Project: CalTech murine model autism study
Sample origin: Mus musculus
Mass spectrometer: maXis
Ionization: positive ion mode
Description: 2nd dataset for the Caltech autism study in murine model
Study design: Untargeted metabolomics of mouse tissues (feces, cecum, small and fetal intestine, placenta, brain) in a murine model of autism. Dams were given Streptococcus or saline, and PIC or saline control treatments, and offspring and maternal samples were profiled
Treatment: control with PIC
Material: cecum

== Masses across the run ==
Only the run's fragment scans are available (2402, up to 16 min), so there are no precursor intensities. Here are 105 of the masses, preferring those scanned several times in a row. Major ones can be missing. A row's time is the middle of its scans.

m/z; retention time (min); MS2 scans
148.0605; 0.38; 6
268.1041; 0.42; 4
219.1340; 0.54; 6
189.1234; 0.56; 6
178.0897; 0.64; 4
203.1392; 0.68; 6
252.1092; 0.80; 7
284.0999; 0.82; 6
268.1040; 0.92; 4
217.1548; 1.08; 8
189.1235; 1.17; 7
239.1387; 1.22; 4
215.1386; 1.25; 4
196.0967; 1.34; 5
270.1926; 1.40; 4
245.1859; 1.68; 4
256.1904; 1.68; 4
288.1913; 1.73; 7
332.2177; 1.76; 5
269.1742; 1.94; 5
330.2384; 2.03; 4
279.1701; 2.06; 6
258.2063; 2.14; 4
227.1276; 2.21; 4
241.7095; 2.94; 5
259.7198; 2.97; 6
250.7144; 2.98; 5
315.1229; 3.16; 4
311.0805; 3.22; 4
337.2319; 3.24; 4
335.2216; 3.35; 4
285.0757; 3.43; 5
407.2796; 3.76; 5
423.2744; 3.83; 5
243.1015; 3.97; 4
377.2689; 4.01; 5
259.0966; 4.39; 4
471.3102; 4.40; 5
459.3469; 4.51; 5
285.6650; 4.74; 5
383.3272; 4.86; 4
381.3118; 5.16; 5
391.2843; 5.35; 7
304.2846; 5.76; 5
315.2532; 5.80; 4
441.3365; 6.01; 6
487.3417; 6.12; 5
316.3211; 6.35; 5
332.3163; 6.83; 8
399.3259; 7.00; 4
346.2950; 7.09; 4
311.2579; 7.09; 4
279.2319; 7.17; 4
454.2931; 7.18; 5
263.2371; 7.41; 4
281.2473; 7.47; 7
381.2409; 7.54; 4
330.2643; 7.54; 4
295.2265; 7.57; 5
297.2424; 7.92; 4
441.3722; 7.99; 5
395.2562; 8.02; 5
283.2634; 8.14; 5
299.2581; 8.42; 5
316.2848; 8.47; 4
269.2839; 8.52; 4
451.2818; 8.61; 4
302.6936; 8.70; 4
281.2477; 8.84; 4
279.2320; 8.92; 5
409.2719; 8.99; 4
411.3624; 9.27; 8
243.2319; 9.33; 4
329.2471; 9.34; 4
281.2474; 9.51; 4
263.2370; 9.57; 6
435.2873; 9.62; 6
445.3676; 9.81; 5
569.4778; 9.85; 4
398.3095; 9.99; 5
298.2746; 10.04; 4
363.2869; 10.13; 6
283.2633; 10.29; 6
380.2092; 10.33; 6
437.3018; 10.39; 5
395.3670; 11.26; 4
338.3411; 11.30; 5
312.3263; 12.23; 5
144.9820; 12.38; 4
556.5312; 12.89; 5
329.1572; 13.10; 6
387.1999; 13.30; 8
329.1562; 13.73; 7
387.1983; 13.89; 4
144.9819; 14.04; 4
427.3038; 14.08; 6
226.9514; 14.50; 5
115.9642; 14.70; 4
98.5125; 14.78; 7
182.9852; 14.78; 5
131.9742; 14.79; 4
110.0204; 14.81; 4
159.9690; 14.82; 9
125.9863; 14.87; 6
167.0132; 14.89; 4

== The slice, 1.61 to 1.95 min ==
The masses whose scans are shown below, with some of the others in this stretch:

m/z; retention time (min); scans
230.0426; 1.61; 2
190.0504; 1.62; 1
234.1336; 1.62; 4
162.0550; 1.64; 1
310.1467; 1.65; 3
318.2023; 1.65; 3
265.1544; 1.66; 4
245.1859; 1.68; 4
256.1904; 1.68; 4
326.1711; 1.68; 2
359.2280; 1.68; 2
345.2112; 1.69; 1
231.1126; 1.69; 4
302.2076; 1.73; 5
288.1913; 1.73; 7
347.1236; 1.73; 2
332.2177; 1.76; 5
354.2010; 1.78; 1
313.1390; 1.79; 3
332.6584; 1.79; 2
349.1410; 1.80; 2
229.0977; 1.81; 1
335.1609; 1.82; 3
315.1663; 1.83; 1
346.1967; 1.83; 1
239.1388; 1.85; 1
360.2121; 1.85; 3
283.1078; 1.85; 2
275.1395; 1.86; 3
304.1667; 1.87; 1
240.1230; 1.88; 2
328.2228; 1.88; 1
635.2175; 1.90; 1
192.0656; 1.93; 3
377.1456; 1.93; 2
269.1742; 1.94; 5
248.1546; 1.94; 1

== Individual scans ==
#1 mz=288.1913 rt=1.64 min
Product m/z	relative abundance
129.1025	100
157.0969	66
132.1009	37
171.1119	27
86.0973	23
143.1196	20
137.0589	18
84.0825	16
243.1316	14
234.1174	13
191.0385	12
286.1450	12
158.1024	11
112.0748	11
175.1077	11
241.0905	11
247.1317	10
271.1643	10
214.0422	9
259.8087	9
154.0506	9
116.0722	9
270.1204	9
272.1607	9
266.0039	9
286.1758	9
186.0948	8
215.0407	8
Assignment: Assigned ions: 157.0969 C7H13N2O2+, 132.1009 C6H14NO2+, 129.1025 C6H13N2O+. C13H26N3O4+; most likely C13H25N3O4 as [M+H]+. No structure assigned. (p = 0.83). Class: Carboxylic acids and derivatives.
Possible structures for C13H25N3O4 [M+H]+ (probability):
  Gly-Val-Leu, CC(C)CC(NC(=O)C(NC(=O)CN)C(C)C)C(=O)O, p=0.09
  Gly-Val-Ile, CCC(C)C(NC(=O)C(NC(=O)CN)C(C)C)C(=O)O, p=0.06
  something else, p=0.85

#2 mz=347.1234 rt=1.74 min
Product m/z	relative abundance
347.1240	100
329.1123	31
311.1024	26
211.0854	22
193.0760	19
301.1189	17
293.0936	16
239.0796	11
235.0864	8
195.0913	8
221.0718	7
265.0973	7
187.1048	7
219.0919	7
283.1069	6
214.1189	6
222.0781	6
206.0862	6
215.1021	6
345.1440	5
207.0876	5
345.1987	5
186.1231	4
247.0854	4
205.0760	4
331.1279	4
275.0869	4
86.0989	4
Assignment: C17H19N2O6+; most likely C17H18N2O6 as [M+H]+. No structure assigned. (p = 0.86).
Possible structures for C17H18N2O6 [M+H]+ (probability):
  O=C(O)c1cc2c([nH]c3ccccc32)c(C(O)CC(O)C(O)CO)n1 (in silico), p=0.18
  something else, p=0.82

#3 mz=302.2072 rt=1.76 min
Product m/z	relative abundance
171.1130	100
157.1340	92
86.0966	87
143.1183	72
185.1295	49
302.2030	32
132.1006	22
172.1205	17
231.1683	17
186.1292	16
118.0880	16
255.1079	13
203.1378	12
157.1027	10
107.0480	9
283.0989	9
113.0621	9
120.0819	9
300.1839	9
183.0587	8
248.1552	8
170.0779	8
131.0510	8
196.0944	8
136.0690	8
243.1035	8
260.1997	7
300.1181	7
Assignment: C14H28N3O4+; most likely C14H27N3O4 as [M+H]+. No structure assigned. (p = 0.94).
Possible structures for C14H27N3O4 [M+H]+ (probability):
  Ala-Leu-Val, CC(C)CC(NC(=O)C(C)N)C(=O)NC(C(=O)O)C(C)C, p=0.17
  Ala-Ile-Val, CCC(C)C(NC(=O)C(C)N)C(=O)NC(C(=O)O)C(C)C, p=0.09
  Ala-Val-Leu, CC(C)CC(NC(=O)C(NC(=O)C(C)N)C(C)C)C(=O)O, p=0.03
  something else, p=0.71

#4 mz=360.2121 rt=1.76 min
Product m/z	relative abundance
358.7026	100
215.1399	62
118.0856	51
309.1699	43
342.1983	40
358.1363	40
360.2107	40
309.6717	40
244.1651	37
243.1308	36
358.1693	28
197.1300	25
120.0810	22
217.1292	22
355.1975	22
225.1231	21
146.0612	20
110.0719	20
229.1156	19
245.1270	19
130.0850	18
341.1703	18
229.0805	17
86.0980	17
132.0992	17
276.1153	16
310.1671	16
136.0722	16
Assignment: Ion formula probably C16H30N3O6+.

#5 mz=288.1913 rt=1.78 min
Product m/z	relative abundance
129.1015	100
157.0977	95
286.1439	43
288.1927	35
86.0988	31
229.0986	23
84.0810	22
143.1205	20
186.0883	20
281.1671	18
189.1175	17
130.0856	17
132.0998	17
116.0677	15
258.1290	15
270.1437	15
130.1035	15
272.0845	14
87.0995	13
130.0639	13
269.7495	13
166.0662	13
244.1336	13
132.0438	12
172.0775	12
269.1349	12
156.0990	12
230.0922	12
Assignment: C13H26N3O4+; most likely C13H25N3O4 as [M+H]+. No structure assigned.

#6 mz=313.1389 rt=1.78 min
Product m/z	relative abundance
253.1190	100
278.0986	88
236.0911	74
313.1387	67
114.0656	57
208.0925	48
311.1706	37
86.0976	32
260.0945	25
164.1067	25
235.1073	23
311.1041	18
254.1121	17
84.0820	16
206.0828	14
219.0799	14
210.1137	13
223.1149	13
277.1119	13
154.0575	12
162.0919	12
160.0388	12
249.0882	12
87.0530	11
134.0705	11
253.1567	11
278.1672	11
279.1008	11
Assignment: Ion formula probably C14H21N2O6+. A better scan would help confirm this. (p = 0.79)

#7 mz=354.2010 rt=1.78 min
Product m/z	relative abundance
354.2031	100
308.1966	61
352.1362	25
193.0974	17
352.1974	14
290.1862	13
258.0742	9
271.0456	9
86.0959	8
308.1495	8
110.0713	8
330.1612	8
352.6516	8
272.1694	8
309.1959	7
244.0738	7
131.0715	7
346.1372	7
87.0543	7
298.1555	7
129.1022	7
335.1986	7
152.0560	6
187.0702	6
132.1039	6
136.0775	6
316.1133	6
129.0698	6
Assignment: Ion formula probably C15H29N3NaO5+. Another ion of the same compound would help confirm this. (p = 0.67)

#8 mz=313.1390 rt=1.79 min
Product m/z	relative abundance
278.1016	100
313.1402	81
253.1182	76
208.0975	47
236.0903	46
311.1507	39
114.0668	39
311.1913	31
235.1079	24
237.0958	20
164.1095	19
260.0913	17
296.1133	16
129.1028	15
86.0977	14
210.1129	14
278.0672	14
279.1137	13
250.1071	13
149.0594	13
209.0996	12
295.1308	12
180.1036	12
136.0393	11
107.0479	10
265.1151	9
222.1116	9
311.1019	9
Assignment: Ion formula probably C14H21N2O6+. (p = 0.80)

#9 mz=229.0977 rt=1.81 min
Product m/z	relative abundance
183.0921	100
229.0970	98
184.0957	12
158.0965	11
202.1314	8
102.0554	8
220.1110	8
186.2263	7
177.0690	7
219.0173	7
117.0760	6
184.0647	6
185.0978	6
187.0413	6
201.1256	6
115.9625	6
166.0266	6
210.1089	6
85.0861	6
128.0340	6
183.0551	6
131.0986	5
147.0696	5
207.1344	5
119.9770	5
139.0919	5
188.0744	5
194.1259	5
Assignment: Assigned product ions: 183.0921 C12H11N2+, 158.0965 C11H12N+, 102.0554 C4H8NO2+. Ion formula probably C13H13N2O2+. (p = 0.60)

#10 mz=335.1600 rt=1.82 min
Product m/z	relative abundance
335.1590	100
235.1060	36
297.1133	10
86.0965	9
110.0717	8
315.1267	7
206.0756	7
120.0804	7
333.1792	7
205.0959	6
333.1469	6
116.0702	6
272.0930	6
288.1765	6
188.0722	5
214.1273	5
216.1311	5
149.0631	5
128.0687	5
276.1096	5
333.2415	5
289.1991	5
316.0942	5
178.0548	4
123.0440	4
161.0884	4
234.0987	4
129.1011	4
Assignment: Fragments with one fitting formula: 120.0804 C8H10N+, 116.0702 C5H10NO2+, 86.0965 C5H12N+. Possible markers: 120.0804 (phenylalanine immonium), 86.0965 (leucine or isoleucine immonium).

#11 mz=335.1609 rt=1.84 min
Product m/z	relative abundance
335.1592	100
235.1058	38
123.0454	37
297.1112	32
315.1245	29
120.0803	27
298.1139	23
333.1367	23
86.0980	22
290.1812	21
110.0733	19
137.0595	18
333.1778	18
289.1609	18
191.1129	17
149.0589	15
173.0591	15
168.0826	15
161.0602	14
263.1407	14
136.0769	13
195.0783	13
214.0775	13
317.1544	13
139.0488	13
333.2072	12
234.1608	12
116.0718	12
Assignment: Fragments with one fitting formula: 136.0769 C8H10NO+, 116.0718 C5H10NO2+. Possible markers: 136.0769 (tyrosine immonium).

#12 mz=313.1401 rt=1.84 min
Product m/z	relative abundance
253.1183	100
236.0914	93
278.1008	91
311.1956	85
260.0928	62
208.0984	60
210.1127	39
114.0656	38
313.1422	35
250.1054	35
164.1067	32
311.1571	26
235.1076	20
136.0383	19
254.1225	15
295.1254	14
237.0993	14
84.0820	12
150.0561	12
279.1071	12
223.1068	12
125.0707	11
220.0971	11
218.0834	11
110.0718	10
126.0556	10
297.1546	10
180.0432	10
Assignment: Assigned product ions: 278.1008 C14H16NO5+, 260.0928 C14H14NO4+, 253.1183 C12H17N2O4+, 236.0914 C12H14NO4+, 210.1127 C11H16NO3+, 208.0984 C11H14NO3+. Ion formula probably C14H21N2O6+. (p = 0.80)

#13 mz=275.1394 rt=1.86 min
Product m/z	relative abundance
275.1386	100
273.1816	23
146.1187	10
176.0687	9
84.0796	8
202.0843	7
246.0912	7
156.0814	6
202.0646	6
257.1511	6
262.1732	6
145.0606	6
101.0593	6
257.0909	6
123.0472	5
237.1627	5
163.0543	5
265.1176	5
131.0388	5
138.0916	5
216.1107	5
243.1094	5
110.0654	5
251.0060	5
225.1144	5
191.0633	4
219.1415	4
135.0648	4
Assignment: Fragments with one fitting formula: 156.0814 C11H10N+, 146.1187 C7H16NO2+, 84.0796 C5H10N+. Possible markers: 84.0796 (lysine or pipecolate immonium).

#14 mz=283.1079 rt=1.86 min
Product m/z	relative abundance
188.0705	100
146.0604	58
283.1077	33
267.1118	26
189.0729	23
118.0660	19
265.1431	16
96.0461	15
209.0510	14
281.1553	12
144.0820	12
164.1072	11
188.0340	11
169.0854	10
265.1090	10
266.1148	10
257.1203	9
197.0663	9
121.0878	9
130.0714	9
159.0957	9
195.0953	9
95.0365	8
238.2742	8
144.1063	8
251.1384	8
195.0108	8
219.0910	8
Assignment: C16H15N2O3+; most likely C16H14N2O3 as [M+H]+. No structure assigned. (p = 0.83)

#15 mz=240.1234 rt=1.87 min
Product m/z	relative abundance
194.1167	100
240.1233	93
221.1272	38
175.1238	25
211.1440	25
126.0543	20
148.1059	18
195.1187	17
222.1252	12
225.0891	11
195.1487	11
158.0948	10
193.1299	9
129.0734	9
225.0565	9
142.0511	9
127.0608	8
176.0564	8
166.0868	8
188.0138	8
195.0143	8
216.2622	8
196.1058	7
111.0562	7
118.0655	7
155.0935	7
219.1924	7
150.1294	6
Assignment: Ion formula probably C12H18NO4+.

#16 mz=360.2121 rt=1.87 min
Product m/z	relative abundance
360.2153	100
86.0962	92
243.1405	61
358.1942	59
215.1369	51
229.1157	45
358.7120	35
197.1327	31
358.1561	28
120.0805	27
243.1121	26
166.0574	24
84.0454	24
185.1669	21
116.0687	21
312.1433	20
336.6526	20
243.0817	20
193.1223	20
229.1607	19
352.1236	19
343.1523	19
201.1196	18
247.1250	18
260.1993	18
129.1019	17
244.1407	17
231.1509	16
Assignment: Composition C16H30N3O6+; not identified further. A better scan would help confirm this.

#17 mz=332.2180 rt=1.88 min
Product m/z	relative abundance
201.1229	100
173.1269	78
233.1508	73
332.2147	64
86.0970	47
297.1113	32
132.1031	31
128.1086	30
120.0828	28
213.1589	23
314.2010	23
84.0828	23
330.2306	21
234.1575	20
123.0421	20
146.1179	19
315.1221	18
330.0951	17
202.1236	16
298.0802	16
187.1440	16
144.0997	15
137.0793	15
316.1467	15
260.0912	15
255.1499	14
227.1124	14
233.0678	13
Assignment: Fragments with one fitting formula: 132.1031 C6H14NO2+, 86.0970 C5H12N+. Possible markers: 86.0970 (leucine or isoleucine immonium).

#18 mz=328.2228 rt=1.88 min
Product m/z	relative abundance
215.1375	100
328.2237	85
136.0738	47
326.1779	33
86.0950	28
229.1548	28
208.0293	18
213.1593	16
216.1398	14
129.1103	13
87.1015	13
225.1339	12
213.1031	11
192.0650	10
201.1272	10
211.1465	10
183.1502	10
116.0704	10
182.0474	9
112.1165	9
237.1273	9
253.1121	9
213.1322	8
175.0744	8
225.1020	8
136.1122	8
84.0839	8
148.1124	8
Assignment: C16H30N3O4+; most likely C16H29N3O4 as [M+H]+. No structure assigned. (p = 0.82).
Possible structures for C16H29N3O4 [M+H]+ (probability):
  Ile-Val-Pro, CCC(C)C(N)C(=O)NC(C(=O)N1CCCC1C(=O)O)C(C)C, p=0.19
  Ile-Pro-Val, CCC(C)C(N)C(=O)N1CCCC1C(=O)NC(C(=O)O)C(C)C, p=0.05
  Leu-Val-Pro, CC(C)CC(N)C(=O)NC(C(=O)N1CCCC1C(=O)O)C(C)C, p=0.04
  Leu-Pro-Val, CC(C)CC(N)C(=O)N1CCCC1C(=O)NC(C(=O)O)C(C)C, p=0.03
  something else, p=0.69

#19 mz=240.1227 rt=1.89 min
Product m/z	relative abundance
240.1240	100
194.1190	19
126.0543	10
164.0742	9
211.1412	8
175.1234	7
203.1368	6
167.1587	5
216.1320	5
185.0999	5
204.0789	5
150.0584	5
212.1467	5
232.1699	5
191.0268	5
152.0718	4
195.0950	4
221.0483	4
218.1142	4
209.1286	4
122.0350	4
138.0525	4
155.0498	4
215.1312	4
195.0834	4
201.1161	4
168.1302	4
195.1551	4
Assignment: Assigned ions: 194.1190 C11H16NO2+, 152.0718 C8H10NO2+, 126.0543 C6H8NO2+. Ion formula probably C12H18NO4+.

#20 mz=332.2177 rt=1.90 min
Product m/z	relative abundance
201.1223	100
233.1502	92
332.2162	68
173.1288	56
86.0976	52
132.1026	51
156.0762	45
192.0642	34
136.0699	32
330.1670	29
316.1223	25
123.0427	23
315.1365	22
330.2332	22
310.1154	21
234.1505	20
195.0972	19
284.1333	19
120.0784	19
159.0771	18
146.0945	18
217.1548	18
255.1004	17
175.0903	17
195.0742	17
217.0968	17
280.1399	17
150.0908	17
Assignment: Assigned ions: 233.1502 C10H21N2O4+, 201.1223 C9H17N2O3+, 173.1288 C8H17N2O2+, 86.0976 C5H12N+. Ion formula probably C15H30N3O5+. (p = 0.83).
Possible structures for C15H29N3O5 [M+H]+ (probability):
  Ser-Ile-Ile, CCC(C)C(NC(=O)C(NC(=O)C(N)CO)C(C)CC)C(=O)O, p=0.14
  Ser-Leu-Leu, CC(C)CC(NC(=O)C(CC(C)C)NC(=O)C(N)CO)C(=O)O, p=0.12
  Ser-Ile-Leu, CCC(C)C(NC(=O)C(N)CO)C(=O)NC(CC(C)C)C(=O)O, p=0.07
  Ser-Leu-Ile, CCC(C)C(NC(=O)C(CC(C)C)NC(=O)C(N)CO)C(=O)O, p=0.05
  something else, p=0.62

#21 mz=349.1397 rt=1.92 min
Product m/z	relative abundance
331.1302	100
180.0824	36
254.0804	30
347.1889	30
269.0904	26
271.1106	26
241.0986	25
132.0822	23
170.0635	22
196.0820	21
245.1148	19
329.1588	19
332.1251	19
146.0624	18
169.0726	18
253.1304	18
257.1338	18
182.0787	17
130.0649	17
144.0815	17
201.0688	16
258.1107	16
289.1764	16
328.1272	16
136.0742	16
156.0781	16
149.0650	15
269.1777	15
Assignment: Mass differences fit H2O to 331.1302, C8H13NO5 to 146.0624. Fragments with one fitting formula: 144.0815 C10H10N+, 130.0649 C9H8N+. Possible markers: 130.0649 (indole methylene).

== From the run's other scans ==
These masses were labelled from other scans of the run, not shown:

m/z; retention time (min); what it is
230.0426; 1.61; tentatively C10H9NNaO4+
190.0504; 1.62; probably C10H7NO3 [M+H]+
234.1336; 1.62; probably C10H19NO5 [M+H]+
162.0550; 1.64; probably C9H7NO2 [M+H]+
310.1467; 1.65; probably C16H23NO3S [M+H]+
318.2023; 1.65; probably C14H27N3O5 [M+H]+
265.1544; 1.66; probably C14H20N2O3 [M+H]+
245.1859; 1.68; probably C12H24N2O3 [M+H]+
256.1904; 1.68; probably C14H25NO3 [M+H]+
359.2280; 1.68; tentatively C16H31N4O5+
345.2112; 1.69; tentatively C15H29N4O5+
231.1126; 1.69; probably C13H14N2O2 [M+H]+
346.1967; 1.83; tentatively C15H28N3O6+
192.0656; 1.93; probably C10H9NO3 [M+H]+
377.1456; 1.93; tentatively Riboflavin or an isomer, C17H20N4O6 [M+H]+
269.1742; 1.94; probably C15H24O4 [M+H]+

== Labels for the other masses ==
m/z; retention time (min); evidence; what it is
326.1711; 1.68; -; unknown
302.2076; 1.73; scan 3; probably C14H27N3O4 [M+H]+
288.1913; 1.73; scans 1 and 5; probably C13H25N3O4 [M+H]+
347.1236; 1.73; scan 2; probably C17H18N2O6 [M+H]+
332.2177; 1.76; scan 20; tentatively C15H30N3O5+
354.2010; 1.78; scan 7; tentatively C15H29N3NaO5+
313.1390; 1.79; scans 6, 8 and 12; tentatively C14H21N2O6+
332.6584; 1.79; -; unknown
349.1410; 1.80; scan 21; unknown
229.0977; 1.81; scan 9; tentatively C13H13N2O2+
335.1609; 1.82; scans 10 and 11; unknown
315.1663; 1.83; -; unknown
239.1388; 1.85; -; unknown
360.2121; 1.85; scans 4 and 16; tentatively C16H30N3O6+
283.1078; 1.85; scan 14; probably C16H14N2O3 [M+H]+
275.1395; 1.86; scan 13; unknown
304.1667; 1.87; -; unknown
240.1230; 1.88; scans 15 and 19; tentatively C12H18NO4+
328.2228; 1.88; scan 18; probably C16H29N3O4 [M+H]+
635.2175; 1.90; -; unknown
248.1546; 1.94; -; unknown